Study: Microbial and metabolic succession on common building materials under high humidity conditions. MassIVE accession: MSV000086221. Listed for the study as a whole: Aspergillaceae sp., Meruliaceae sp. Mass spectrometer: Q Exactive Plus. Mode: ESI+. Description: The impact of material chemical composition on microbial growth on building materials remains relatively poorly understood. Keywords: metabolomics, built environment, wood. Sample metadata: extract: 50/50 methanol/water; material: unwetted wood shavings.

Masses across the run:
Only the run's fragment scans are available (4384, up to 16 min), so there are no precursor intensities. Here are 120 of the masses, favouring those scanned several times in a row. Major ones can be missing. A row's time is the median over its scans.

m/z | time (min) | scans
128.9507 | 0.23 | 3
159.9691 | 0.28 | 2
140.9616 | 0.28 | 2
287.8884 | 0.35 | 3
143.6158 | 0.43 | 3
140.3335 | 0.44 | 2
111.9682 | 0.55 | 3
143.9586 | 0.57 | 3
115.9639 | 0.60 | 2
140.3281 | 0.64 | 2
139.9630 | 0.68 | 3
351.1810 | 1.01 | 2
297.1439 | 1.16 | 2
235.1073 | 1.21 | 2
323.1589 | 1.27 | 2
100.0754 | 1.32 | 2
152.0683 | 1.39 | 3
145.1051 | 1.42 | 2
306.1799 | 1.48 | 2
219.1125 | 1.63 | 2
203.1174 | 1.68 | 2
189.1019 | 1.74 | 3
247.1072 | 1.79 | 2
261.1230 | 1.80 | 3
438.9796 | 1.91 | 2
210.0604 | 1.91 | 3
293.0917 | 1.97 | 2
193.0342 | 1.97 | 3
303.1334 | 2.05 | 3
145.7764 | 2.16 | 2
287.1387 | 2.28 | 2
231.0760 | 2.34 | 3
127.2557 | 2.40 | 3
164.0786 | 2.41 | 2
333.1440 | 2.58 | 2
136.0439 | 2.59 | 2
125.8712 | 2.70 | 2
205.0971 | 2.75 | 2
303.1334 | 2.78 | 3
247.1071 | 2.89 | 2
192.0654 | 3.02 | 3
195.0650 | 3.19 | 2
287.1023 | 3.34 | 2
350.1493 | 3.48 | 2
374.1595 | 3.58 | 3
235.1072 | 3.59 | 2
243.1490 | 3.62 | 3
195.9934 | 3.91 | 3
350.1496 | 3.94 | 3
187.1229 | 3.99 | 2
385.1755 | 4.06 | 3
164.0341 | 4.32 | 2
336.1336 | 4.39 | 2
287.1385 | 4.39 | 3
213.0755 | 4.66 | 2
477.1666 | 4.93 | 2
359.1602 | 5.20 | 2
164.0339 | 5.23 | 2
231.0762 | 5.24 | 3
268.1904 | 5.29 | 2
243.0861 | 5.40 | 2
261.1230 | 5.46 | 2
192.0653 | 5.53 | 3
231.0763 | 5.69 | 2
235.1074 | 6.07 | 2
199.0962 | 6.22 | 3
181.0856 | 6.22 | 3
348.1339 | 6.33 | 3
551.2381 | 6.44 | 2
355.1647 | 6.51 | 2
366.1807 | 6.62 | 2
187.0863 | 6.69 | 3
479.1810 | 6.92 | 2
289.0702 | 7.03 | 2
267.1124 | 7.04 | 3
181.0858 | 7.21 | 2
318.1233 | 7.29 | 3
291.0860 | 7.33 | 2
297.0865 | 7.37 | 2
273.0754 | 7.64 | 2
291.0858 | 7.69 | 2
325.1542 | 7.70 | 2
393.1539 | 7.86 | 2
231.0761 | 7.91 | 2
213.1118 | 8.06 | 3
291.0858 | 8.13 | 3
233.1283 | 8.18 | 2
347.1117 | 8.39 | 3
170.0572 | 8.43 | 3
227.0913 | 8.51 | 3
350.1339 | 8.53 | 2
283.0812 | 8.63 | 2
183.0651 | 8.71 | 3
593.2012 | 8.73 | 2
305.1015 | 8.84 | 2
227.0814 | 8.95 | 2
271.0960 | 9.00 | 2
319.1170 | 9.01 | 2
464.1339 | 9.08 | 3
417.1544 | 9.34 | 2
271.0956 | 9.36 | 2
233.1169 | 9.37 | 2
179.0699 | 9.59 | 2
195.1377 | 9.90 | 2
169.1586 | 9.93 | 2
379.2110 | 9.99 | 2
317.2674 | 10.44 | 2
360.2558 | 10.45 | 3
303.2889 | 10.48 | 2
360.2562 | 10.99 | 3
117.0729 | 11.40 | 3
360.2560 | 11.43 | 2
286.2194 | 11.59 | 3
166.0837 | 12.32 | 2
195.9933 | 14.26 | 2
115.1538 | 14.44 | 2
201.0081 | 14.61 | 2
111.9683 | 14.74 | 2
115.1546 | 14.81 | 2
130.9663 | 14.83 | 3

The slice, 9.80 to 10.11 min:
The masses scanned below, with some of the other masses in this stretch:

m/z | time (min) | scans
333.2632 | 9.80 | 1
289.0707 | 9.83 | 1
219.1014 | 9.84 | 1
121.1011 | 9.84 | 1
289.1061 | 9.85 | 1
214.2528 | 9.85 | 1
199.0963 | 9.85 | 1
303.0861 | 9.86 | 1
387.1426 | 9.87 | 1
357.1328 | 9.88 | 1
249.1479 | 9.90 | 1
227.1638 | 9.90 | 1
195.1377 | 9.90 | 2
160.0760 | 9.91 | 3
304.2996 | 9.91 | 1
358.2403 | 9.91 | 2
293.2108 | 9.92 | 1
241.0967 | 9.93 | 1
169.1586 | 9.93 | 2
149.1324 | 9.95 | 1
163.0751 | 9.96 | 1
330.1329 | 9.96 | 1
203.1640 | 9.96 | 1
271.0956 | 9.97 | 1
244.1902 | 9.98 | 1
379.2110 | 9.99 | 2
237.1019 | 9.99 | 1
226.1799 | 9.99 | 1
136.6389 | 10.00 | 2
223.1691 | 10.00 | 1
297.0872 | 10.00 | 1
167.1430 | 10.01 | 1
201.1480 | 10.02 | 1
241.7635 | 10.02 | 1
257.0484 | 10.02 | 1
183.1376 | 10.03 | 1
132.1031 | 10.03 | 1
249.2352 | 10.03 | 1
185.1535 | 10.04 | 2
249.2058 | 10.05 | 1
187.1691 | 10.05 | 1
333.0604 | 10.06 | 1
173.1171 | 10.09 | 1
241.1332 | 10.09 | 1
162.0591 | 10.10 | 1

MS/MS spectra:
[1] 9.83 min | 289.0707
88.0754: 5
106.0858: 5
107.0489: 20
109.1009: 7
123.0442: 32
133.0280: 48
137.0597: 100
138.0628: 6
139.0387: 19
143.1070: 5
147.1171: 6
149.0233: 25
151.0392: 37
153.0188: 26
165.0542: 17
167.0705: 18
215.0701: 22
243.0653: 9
C15H13O6+; most likely C15H12O6 as [M+H]+. No structure assigned. (p = 1.00).
Structure candidates for C15H12O6 [M+H]+, most likely first: Dihydrokaempferol, O=C1c2c(O)cc(O)cc2OC(c2ccc(O)cc2)C1O (0.29); Maesopsin, O=C1c2c(O)cc(O)cc2OC1(O)Cc1ccc(O)cc1 (0.07); 2,6,7,4'-tetrahydroxyisoflavanone, O=C1c2cc(O)c(O)cc2OC(O)C1c1ccc(O)cc1 (0.04); something else (0.60)
Fragment ions: 243.0653 C14H11O4+; 215.0701 C13H11O3+; 165.0542 C9H9O3+; 153.0188 C7H5O4+; 151.0392 C8H7O3+; 149.0233 C8H5O3+; 139.0387 C7H7O3+; 137.0597 C8H9O2+; 133.0280 C8H5O2+; 123.0442 C7H7O2+; 107.0489 C7H7O+

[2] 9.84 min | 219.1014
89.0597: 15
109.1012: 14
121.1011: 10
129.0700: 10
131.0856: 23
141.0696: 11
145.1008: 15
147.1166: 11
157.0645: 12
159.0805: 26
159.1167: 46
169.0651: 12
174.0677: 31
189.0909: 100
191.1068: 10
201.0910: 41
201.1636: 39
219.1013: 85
Composition C13H15O3+; not identified further. (p = 1.00).
Fragment ions: 219.1013 C13H15O3+ (precursor); 201.0910 C13H13O2+; 191.1068 C12H15O2+; 189.0909 C12H13O2+; 174.0677 C11H10O2+•; 169.0651 C12H9O+; 159.0805 C11H11O+; 157.0645 C11H9O+; 147.1166 C11H15+; 145.1008 C11H13+; 141.0696 C11H9+; 131.0856 C10H11+; 129.0700 C10H9+; 121.1011 C9H13+

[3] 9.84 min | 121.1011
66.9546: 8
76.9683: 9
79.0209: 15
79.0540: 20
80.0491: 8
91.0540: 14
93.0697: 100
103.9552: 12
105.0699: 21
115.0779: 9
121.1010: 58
Composition C9H13+; not identified further. (p = 1.00).
Fragment ions: 121.1010 C9H13+ (precursor); 105.0699 C8H9+; 93.0697 C7H9+; 91.0540 C7H7+; 79.0540 C6H7+

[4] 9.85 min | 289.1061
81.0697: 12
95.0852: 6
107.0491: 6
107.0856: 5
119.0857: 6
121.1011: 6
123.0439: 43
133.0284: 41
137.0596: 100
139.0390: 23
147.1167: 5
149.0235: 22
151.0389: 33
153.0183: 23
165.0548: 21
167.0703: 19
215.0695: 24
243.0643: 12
C16H17O5+; most likely C16H16O5 as [M+H]+. No structure assigned. A better scan would help confirm this. (p = 0.84).
Fragment ions: 243.0643 C14H11O4+; 215.0695 C13H11O3+; 167.0703 C9H11O3+; 165.0548 C9H9O3+; 153.0183 C7H5O4+; 151.0389 C8H7O3+; 149.0235 C8H5O3+; 139.0390 C7H7O3+; 137.0596 C8H9O2+; 133.0284 C8H5O2+; 123.0439 C7H7O2+; 121.1011 C9H13+; 119.0857 C9H11+; 107.0856 C8H11+; 107.0491 C7H7O+; 95.0852 C7H11+; 81.0697 C6H9+

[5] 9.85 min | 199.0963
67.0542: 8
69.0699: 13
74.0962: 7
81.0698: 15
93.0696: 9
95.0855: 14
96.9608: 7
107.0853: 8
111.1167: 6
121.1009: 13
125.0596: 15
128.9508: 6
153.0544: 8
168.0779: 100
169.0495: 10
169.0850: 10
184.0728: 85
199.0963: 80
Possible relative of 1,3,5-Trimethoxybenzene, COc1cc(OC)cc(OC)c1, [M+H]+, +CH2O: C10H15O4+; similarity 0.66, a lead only. Tentative formulas, best first: C10H15O4+ 0.70. If right, neutral C10H14O4, [M+H]+. If C10H15O4+: peaks explained: 169.0850 C9H13O3+, 169.0495 C8H9O4+, 153.0544 C8H9O3+, 125.0596 C7H9O2+, 121.1009 C9H13+, 111.1167 C8H15+, 107.0853 C8H11+, 95.0855 C7H11+, 93.0696 C7H9+, 81.0698 C6H9+, 69.0699 C5H9+, 67.0542 C5H7+. Neutral losses: CH2O to 169.0850.

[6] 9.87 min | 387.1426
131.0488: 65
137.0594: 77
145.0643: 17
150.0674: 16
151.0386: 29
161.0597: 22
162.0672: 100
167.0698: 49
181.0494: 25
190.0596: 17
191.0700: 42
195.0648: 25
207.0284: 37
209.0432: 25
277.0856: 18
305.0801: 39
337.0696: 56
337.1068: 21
Reads as calcium adduct ion (CaC13H28N2O7Na+). (p = 0.64)

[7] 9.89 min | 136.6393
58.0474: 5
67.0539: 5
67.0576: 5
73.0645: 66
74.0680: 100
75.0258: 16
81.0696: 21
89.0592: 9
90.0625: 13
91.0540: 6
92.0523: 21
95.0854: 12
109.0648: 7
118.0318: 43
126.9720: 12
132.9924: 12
Unknown.

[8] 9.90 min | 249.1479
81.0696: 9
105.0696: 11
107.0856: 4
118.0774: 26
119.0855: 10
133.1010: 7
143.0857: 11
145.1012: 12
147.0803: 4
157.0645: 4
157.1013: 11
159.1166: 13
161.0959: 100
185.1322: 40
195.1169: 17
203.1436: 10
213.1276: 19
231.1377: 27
C15H21O3+; most likely C15H20O3 as [M+H]+. No structure assigned. A better scan would help confirm this. (p = 0.79).
Structure candidates for C15H20O3 [M+H]+, most likely first: Eremofortin B, CC(C)=C1CC2(C)C(=CC1=O)C1OC1C(O)C2C (in silico) (0.15); Anthecotuloide, C=C1C(=O)OCC1CC=C(C)CC(=O)C=C(C)C (0.06); something else (0.79)
Fragment ions: 231.1377 C15H19O2+; 213.1276 C15H17O+; 203.1436 C14H19O+; 195.1169 C15H15+; 185.1322 C14H17+; 161.0959 C11H13O+; 159.1166 C12H15+; 157.1013 C12H13+; 145.1012 C11H13+; 143.0857 C11H11+; 133.1010 C10H13+; 119.0855 C9H11+; 118.0774 C9H10+•; 105.0696 C8H9+; 81.0696 C6H9+

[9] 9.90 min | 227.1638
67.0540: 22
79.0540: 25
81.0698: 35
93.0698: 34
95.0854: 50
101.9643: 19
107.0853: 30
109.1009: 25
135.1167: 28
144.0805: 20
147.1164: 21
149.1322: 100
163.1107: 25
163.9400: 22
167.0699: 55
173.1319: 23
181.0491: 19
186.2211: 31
Composition C13H23O3+; not identified further. (p = 0.99).
Fragment ions: 173.1319 C13H17+; 163.1107 C11H15O+; 149.1322 C11H17+; 147.1164 C11H15+; 135.1167 C10H15+; 109.1009 C8H13+; 107.0853 C8H11+; 95.0854 C7H11+; 93.0698 C7H9+; 81.0698 C6H9+; 79.0540 C6H7+; 67.0540 C5H7+

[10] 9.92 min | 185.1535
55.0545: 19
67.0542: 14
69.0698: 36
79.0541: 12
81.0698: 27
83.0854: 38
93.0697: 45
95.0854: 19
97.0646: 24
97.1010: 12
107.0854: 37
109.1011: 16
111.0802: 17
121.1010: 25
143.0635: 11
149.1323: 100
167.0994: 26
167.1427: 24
C11H21O2+; most likely C11H20O2 as [M+H]+. No structure assigned. (p = 0.86).
Fragment ions: 167.1427 C11H19O+; 149.1323 C11H17+; 121.1010 C9H13+; 111.0802 C7H11O+; 109.1011 C8H13+; 107.0854 C8H11+; 97.1010 C7H13+; 97.0646 C6H9O+; 95.0854 C7H11+; 93.0697 C7H9+; 83.0854 C6H11+; 81.0698 C6H9+; 79.0541 C6H7+; 69.0698 C5H9+; 67.0542 C5H7+; 55.0545 C4H7+

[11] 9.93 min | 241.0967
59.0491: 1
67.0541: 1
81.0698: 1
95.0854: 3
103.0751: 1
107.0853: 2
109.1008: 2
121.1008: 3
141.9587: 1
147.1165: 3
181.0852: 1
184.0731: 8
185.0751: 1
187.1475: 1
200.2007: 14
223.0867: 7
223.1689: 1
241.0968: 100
Neutral losses: H2O to 223.0867. Fragments with one fitting formula: 147.1165 C11H15+, 121.1008 C9H13+, 109.1008 C8H13+, 107.0853 C8H11+, 81.0698 C6H9+, 67.0541 C5H7+, 59.0491 C3H7O+.

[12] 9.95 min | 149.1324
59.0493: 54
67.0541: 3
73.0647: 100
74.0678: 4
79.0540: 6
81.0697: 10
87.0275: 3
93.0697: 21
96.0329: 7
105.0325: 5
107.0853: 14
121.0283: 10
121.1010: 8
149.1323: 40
Composition C11H17+; not identified further. Possibly formed in the source.

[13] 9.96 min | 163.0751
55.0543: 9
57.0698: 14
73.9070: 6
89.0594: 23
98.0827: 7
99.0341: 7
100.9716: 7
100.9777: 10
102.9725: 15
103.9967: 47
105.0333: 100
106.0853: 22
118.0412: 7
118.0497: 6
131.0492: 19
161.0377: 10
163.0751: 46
C10H11O2+; most likely C10H10O2 as [M+H]+. No structure assigned.

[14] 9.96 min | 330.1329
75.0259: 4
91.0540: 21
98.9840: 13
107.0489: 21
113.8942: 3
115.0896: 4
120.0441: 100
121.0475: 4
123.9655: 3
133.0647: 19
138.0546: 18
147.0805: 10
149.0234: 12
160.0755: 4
Best ion formula, uncertain: C18H20NO5+. (p = 0.57).
Fragment ions: 149.0234 C8H5O3+; 147.0805 C10H11O+; 138.0546 C7H8NO2+; 133.0647 C9H9O+; 120.0441 C7H6NO+; 107.0489 C7H7O+; 91.0540 C7H7+

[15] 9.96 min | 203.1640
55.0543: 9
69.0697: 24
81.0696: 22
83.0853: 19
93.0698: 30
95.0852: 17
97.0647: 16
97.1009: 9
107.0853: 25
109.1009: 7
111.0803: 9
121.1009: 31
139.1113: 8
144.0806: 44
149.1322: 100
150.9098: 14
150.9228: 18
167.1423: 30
C11H23O3+; most likely C11H22O3 as [M+H]+. No structure assigned. (p = 0.94).
Structure candidates for C11H22O3 [M+H]+, most likely first: 11-hydroxyundecanoic acid, O=C(O)CCCCCCCCCCO (0.41); something else (0.59)
Fragment ions: 167.1423 C11H19O+; 149.1322 C11H17+; 139.1113 C9H15O+; 121.1009 C9H13+; 111.0803 C7H11O+; 109.1009 C8H13+; 107.0853 C8H11+; 97.1009 C7H13+; 97.0647 C6H9O+; 95.0852 C7H11+; 93.0698 C7H9+; 83.0853 C6H11+; 81.0696 C6H9+; 69.0697 C5H9+; 55.0543 C4H7+

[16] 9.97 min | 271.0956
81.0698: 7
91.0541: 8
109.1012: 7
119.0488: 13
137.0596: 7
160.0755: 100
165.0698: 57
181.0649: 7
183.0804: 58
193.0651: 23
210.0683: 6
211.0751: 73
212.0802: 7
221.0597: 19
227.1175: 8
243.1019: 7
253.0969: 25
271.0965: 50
Composition C16H15O4+; not identified further. (p = 1.00).
Fragment ions: 271.0965 C16H15O4+ (precursor); 243.1019 C15H15O3+; 221.0597 C15H9O2+; 211.0751 C14H11O2+; 193.0651 C14H9O+; 183.0804 C13H11O+; 181.0649 C13H9O+; 165.0698 C13H9+; 137.0596 C8H9O2+; 119.0488 C8H7O+; 91.0541 C7H7+; 81.0698 C6H9+

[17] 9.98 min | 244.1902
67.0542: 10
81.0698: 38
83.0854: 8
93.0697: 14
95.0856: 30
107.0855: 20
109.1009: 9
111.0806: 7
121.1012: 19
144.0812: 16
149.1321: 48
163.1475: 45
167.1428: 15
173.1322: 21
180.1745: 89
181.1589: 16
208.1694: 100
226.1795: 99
C13H26NO3+; most likely C13H25NO3 as [M+H]+. No structure assigned. (p = 0.95). Likely class: Fatty Acyls.
Structure candidates for C13H25NO3 [M+H]+, most likely first: 13-amino-13-oxotridecanoic acid, NC(=O)CCCCCCCCCCCC(=O)O (in silico) (0.21); something else (0.79)
Fragment ions: 226.1795 C13H24NO2+; 208.1694 C13H22NO+; 181.1589 C12H21O+; 180.1745 C12H22N+; 173.1322 C13H17+; 167.1428 C11H19O+; 163.1475 C12H19+; 149.1321 C11H17+; 121.1012 C9H13+; 111.0806 C7H11O+; 109.1009 C8H13+; 107.0855 C8H11+; 95.0856 C7H11+; 93.0697 C7H9+; 83.0854 C6H11+; 81.0698 C6H9+; 67.0542 C5H7+

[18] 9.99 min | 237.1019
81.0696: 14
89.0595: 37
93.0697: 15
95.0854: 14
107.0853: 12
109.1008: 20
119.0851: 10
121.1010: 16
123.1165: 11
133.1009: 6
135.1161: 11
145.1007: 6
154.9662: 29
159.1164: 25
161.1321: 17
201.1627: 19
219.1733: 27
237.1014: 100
Fragments with one fitting formula: 161.1321 C12H17+, 159.1164 C12H15+, 145.1007 C11H13+, 135.1161 C10H15+, 133.1009 C10H13+, 123.1165 C9H15+, 121.1010 C9H13+, 119.0851 C9H11+, 109.1008 C8H13+, 107.0853 C8H11+, 95.0854 C7H11+, 93.0697 C7H9+, 81.0696 C6H9+.

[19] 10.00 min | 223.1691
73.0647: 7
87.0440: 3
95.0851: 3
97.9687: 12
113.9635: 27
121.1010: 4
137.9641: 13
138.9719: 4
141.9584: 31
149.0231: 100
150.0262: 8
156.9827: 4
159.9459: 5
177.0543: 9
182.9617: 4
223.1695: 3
Best ion formula, uncertain: C14H23O2+. A better scan would help confirm this. Much of the strong signal is not assigned to this ion.

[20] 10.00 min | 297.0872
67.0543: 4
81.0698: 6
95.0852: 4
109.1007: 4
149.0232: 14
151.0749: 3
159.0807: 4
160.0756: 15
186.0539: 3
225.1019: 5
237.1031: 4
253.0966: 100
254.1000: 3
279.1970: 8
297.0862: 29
Tentative formulas, best first: C16H13N2O4+ 0.26. Neutral losses: CO2 to 253.0966. Fragments with one fitting formula: 81.0698 C6H9+.

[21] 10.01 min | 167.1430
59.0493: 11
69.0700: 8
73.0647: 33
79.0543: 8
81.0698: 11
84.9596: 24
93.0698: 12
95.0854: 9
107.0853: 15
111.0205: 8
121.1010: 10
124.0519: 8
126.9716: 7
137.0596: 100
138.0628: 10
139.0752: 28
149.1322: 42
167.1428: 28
Comes out with scan 10, and the two masses fit one molecule, C11H20O2, as [M+H]+ there and [M+H-H2O]+ here. The ion is then C11H19O+.

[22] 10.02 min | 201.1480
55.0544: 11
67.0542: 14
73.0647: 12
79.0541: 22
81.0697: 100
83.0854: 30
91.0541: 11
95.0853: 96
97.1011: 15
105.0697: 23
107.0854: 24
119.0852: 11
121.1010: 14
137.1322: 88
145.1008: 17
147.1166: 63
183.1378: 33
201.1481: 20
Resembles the [M+H-H2O]+ spectrum of Brassylic acid (O=C(O)CCCCCCCCCCCC(=O)O, m/z 227.1642); the precursor differs by -C2H2. That gives C11H21O3+. The formula is firmer than the structure.
Fragment ions: 201.1481 C11H21O3+ (precursor); 183.1378 C11H19O2+; 147.1166 C11H15+; 137.1322 C10H17+; 121.1010 C9H13+; 119.0852 C9H11+; 107.0854 C8H11+; 105.0697 C8H9+; 97.1011 C7H13+; 95.0853 C7H11+; 91.0541 C7H7+; 83.0854 C6H11+; 81.0697 C6H9+; 79.0541 C6H7+; 73.0647 C4H9O+; 67.0542 C5H7+; 55.0544 C4H7+

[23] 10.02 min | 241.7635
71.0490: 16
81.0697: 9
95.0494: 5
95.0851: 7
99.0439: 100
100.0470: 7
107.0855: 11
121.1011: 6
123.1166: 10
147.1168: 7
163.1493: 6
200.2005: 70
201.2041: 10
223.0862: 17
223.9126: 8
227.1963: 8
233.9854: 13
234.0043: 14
No annotation.

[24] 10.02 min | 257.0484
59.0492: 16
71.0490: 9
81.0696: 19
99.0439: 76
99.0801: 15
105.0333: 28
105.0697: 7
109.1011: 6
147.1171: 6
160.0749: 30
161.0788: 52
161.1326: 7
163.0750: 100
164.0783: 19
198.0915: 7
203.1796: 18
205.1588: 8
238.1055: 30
Fragments with one fitting formula: 105.0697 C8H9+, 99.0439 C5H7O2+, 81.0696 C6H9+, 71.0490 C4H7O+, 59.0492 C3H7O+.

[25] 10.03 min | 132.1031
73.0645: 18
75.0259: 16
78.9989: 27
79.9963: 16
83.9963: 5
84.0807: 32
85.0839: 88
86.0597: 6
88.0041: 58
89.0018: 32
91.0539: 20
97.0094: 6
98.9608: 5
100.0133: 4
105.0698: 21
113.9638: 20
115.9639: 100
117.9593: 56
Fragments with one fitting formula: 86.0597 C4H8NO+, 84.0807 C5H10N+. Commonly read as 84.0807 (lysine or pipecolate immonium), though other structures fit.

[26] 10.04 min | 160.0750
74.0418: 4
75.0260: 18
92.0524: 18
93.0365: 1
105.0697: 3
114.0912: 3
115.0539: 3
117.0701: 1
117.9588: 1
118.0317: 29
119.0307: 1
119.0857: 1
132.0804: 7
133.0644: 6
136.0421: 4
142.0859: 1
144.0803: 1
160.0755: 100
Neutral losses: HCN to 133.0644, CO to 132.0804, CH3NO to 115.0539. Fragments with one fitting formula: 132.0804 C9H10N+, 115.0539 C9H7+, 105.0697 C8H9+.

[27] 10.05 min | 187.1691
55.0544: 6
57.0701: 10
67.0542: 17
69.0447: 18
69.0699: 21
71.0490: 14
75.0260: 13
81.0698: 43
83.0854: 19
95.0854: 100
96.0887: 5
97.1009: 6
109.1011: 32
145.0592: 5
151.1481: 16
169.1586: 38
C11H23O2+; most likely C11H22O2 as [M+H]+. No structure assigned. (p = 0.85).
Fragment ions: 169.1586 C11H21O+; 151.1481 C11H19+; 109.1011 C8H13+; 97.1009 C7H13+; 95.0854 C7H11+; 83.0854 C6H11+; 81.0698 C6H9+; 71.0490 C4H7O+; 69.0699 C5H9+; 67.0542 C5H7+; 57.0701 C4H9+; 55.0544 C4H7+

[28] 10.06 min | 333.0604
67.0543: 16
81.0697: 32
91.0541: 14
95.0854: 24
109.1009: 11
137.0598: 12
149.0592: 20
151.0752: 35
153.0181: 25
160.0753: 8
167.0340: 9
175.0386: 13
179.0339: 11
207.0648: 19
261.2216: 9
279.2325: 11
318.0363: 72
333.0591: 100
Tentative formulas, best first: C16H13O8+ 0.88. If C16H13O8+: assigned ions: 179.0339 C9H7O4+, 175.0386 C10H7O3+, 167.0340 C8H7O4+, 153.0181 C7H5O4+, 149.0592 C9H9O2+, 137.0598 C8H9O2+, 91.0541 C7H7+, 67.0543 C5H7+.

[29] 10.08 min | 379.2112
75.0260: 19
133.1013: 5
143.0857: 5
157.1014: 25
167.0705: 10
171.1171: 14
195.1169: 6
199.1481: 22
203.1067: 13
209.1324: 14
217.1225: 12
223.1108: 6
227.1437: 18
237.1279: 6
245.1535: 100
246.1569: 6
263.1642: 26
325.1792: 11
C21H31O6+; most likely C21H30O6 as [M+H]+. No structure assigned. (p = 0.90).
Fragment ions: 325.1792 C21H25O3+; 263.1642 C16H23O3+; 245.1535 C16H21O2+; 227.1437 C16H19O+; 217.1225 C14H17O2+; 203.1067 C13H15O2+; 199.1481 C15H19+; 195.1169 C15H15+; 171.1171 C13H15+; 167.0705 C9H11O3+; 157.1014 C12H13+; 143.0857 C11H11+; 133.1013 C10H13+

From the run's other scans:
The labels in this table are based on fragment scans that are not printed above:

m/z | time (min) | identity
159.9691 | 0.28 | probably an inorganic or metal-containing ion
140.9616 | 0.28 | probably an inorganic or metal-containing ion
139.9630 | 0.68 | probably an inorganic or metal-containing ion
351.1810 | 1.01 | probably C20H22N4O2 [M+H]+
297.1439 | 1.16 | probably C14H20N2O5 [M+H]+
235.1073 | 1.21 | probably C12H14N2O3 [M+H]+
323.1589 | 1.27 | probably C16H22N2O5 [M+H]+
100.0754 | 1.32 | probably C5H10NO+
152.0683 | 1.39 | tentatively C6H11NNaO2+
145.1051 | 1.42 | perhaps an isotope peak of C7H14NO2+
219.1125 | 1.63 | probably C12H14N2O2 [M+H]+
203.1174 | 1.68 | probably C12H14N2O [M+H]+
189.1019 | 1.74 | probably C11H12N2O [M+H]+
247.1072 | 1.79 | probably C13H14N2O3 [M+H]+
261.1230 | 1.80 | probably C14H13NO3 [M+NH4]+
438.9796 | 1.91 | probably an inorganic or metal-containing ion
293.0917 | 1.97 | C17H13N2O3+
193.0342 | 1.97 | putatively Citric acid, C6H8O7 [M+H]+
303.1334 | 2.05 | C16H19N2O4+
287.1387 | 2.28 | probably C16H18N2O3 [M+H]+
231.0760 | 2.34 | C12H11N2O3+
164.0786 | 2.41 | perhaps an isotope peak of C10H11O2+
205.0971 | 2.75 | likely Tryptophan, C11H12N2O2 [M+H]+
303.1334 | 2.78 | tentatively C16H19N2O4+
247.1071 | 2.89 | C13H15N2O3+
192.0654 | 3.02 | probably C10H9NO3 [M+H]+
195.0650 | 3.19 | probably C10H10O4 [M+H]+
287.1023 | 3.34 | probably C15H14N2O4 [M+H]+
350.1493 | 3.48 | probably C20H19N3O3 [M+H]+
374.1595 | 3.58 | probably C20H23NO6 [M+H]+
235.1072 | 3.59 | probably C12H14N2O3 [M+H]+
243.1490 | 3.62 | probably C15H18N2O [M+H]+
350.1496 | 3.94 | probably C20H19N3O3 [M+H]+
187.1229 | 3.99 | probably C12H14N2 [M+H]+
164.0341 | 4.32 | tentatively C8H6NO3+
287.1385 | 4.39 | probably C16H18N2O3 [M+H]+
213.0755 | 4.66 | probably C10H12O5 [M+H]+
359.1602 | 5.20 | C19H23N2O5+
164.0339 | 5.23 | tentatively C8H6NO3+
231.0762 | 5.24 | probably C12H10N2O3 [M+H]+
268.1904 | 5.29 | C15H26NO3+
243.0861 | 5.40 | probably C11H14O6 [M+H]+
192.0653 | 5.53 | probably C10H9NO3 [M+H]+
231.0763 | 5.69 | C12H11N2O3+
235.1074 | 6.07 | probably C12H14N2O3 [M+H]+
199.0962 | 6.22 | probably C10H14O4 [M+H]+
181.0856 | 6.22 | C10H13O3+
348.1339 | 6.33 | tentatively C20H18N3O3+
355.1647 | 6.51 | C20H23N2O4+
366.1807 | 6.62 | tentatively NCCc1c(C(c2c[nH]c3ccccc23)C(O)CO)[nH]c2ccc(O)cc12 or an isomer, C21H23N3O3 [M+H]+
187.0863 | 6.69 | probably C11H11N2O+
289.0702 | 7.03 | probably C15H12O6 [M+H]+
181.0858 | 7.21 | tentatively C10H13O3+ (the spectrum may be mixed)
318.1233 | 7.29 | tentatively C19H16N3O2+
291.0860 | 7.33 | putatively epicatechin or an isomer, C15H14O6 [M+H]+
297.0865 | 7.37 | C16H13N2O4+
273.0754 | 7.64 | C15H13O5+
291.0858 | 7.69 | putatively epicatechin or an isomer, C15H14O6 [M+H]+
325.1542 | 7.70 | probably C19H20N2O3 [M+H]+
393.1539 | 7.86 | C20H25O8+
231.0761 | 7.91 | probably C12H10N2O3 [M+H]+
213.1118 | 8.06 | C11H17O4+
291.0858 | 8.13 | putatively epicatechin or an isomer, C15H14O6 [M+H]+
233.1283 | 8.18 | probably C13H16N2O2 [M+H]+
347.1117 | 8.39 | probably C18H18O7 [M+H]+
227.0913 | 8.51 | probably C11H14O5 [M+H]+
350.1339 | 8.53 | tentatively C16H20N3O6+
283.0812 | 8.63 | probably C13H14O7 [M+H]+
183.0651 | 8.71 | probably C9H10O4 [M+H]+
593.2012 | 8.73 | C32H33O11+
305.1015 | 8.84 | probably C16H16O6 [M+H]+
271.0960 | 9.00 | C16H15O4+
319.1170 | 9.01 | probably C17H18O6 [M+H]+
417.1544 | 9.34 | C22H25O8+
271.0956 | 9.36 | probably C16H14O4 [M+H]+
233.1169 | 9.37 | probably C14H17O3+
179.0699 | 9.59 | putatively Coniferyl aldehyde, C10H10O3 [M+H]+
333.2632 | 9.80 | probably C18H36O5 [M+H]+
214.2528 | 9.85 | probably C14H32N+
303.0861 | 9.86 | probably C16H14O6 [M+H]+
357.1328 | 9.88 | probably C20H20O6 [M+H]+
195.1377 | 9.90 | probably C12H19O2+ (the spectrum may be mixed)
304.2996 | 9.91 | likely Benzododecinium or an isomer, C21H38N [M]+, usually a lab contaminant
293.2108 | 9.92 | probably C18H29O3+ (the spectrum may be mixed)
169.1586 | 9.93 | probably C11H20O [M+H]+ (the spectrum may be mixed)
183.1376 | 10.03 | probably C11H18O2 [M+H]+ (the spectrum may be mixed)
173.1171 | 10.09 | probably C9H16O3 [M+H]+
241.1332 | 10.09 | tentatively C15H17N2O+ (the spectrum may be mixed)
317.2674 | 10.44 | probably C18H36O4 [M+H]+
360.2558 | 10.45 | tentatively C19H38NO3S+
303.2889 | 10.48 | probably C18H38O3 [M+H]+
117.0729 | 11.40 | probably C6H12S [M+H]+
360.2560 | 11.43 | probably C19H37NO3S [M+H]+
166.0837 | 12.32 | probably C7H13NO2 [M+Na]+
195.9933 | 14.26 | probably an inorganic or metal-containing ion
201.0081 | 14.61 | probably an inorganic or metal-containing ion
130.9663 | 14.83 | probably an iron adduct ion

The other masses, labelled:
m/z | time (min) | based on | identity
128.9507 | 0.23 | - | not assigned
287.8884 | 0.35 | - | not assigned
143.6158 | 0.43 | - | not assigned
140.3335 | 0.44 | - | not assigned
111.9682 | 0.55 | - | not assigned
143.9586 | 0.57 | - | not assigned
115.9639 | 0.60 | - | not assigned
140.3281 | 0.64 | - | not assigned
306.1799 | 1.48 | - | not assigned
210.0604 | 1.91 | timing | probably [M+NH4]+ of the molecule that gives 193.0342 (putatively Citric acid)
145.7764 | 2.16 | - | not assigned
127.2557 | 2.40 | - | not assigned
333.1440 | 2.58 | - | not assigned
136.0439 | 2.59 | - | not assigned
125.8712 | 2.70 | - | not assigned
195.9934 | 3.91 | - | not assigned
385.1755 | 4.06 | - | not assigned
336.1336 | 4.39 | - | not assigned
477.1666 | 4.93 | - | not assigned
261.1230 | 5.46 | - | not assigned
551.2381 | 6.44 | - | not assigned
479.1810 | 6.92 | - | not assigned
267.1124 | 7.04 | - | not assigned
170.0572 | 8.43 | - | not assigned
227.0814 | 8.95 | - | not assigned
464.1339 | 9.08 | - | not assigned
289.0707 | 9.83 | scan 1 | probably C15H12O6 [M+H]+
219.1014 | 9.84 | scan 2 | C13H15O3+
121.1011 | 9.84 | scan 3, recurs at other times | C9H13+ (perhaps background, or a peak's tail)
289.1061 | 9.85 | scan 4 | probably C16H16O5 [M+H]+
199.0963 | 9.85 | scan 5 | not assigned
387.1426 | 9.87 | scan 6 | probably a calcium adduct ion
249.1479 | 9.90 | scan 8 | probably C15H20O3 [M+H]+
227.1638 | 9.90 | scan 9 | C13H23O3+
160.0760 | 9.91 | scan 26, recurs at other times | not assigned (perhaps background, or a peak's tail)
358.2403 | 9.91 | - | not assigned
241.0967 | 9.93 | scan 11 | not assigned
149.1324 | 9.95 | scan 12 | probably C11H17+
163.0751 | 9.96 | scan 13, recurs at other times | probably C10H10O2 [M+H]+ (perhaps background, or a peak's tail)
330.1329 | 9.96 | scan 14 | tentatively C18H20NO5+
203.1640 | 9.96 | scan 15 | probably C11H22O3 [M+H]+
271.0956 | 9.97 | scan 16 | C16H15O4+
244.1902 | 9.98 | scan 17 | probably C13H25NO3 [M+H]+
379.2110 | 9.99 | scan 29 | probably C21H30O6 [M+H]+
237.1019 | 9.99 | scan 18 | not assigned
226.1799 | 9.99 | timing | probably [M+H-H2O]+ of the molecule that gives 244.1902 (C13H25NO3)
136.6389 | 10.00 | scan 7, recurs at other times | not assigned (perhaps background, or a peak's tail)
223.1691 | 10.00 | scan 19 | tentatively C14H23O2+ (the spectrum may be mixed)
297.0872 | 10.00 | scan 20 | not assigned
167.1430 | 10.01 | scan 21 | probably C11H19O+
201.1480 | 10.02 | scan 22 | C11H21O3+
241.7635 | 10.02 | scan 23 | not assigned
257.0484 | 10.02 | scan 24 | not assigned
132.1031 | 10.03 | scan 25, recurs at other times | not assigned (perhaps background, or a peak's tail)
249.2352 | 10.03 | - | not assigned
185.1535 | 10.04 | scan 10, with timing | probably [M+H-H2O]+ of the molecule that gives 203.1640 (C11H22O3)
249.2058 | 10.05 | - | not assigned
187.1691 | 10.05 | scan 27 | probably C11H22O2 [M+H]+
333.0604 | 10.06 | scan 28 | not assigned
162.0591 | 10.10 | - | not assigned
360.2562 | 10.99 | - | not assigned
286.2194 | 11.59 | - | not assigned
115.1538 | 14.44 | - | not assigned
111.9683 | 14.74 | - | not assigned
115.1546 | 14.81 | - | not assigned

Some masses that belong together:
- At 1.97 min, 2 masses probably come from one molecule, putatively Citric acid (C6H8O7): 193.0342 [M+H]+ and 210.0604 [M+NH4]+.
- At 9.96 min, 2 masses probably come from one molecule, C11H22O3: 203.1640 [M+H]+ and 185.1535 [M+H-H2O]+.
- At 9.98 min, 2 masses probably come from one molecule, C13H25NO3: 244.1902 [M+H]+ and 226.1799 [M+H-H2O]+.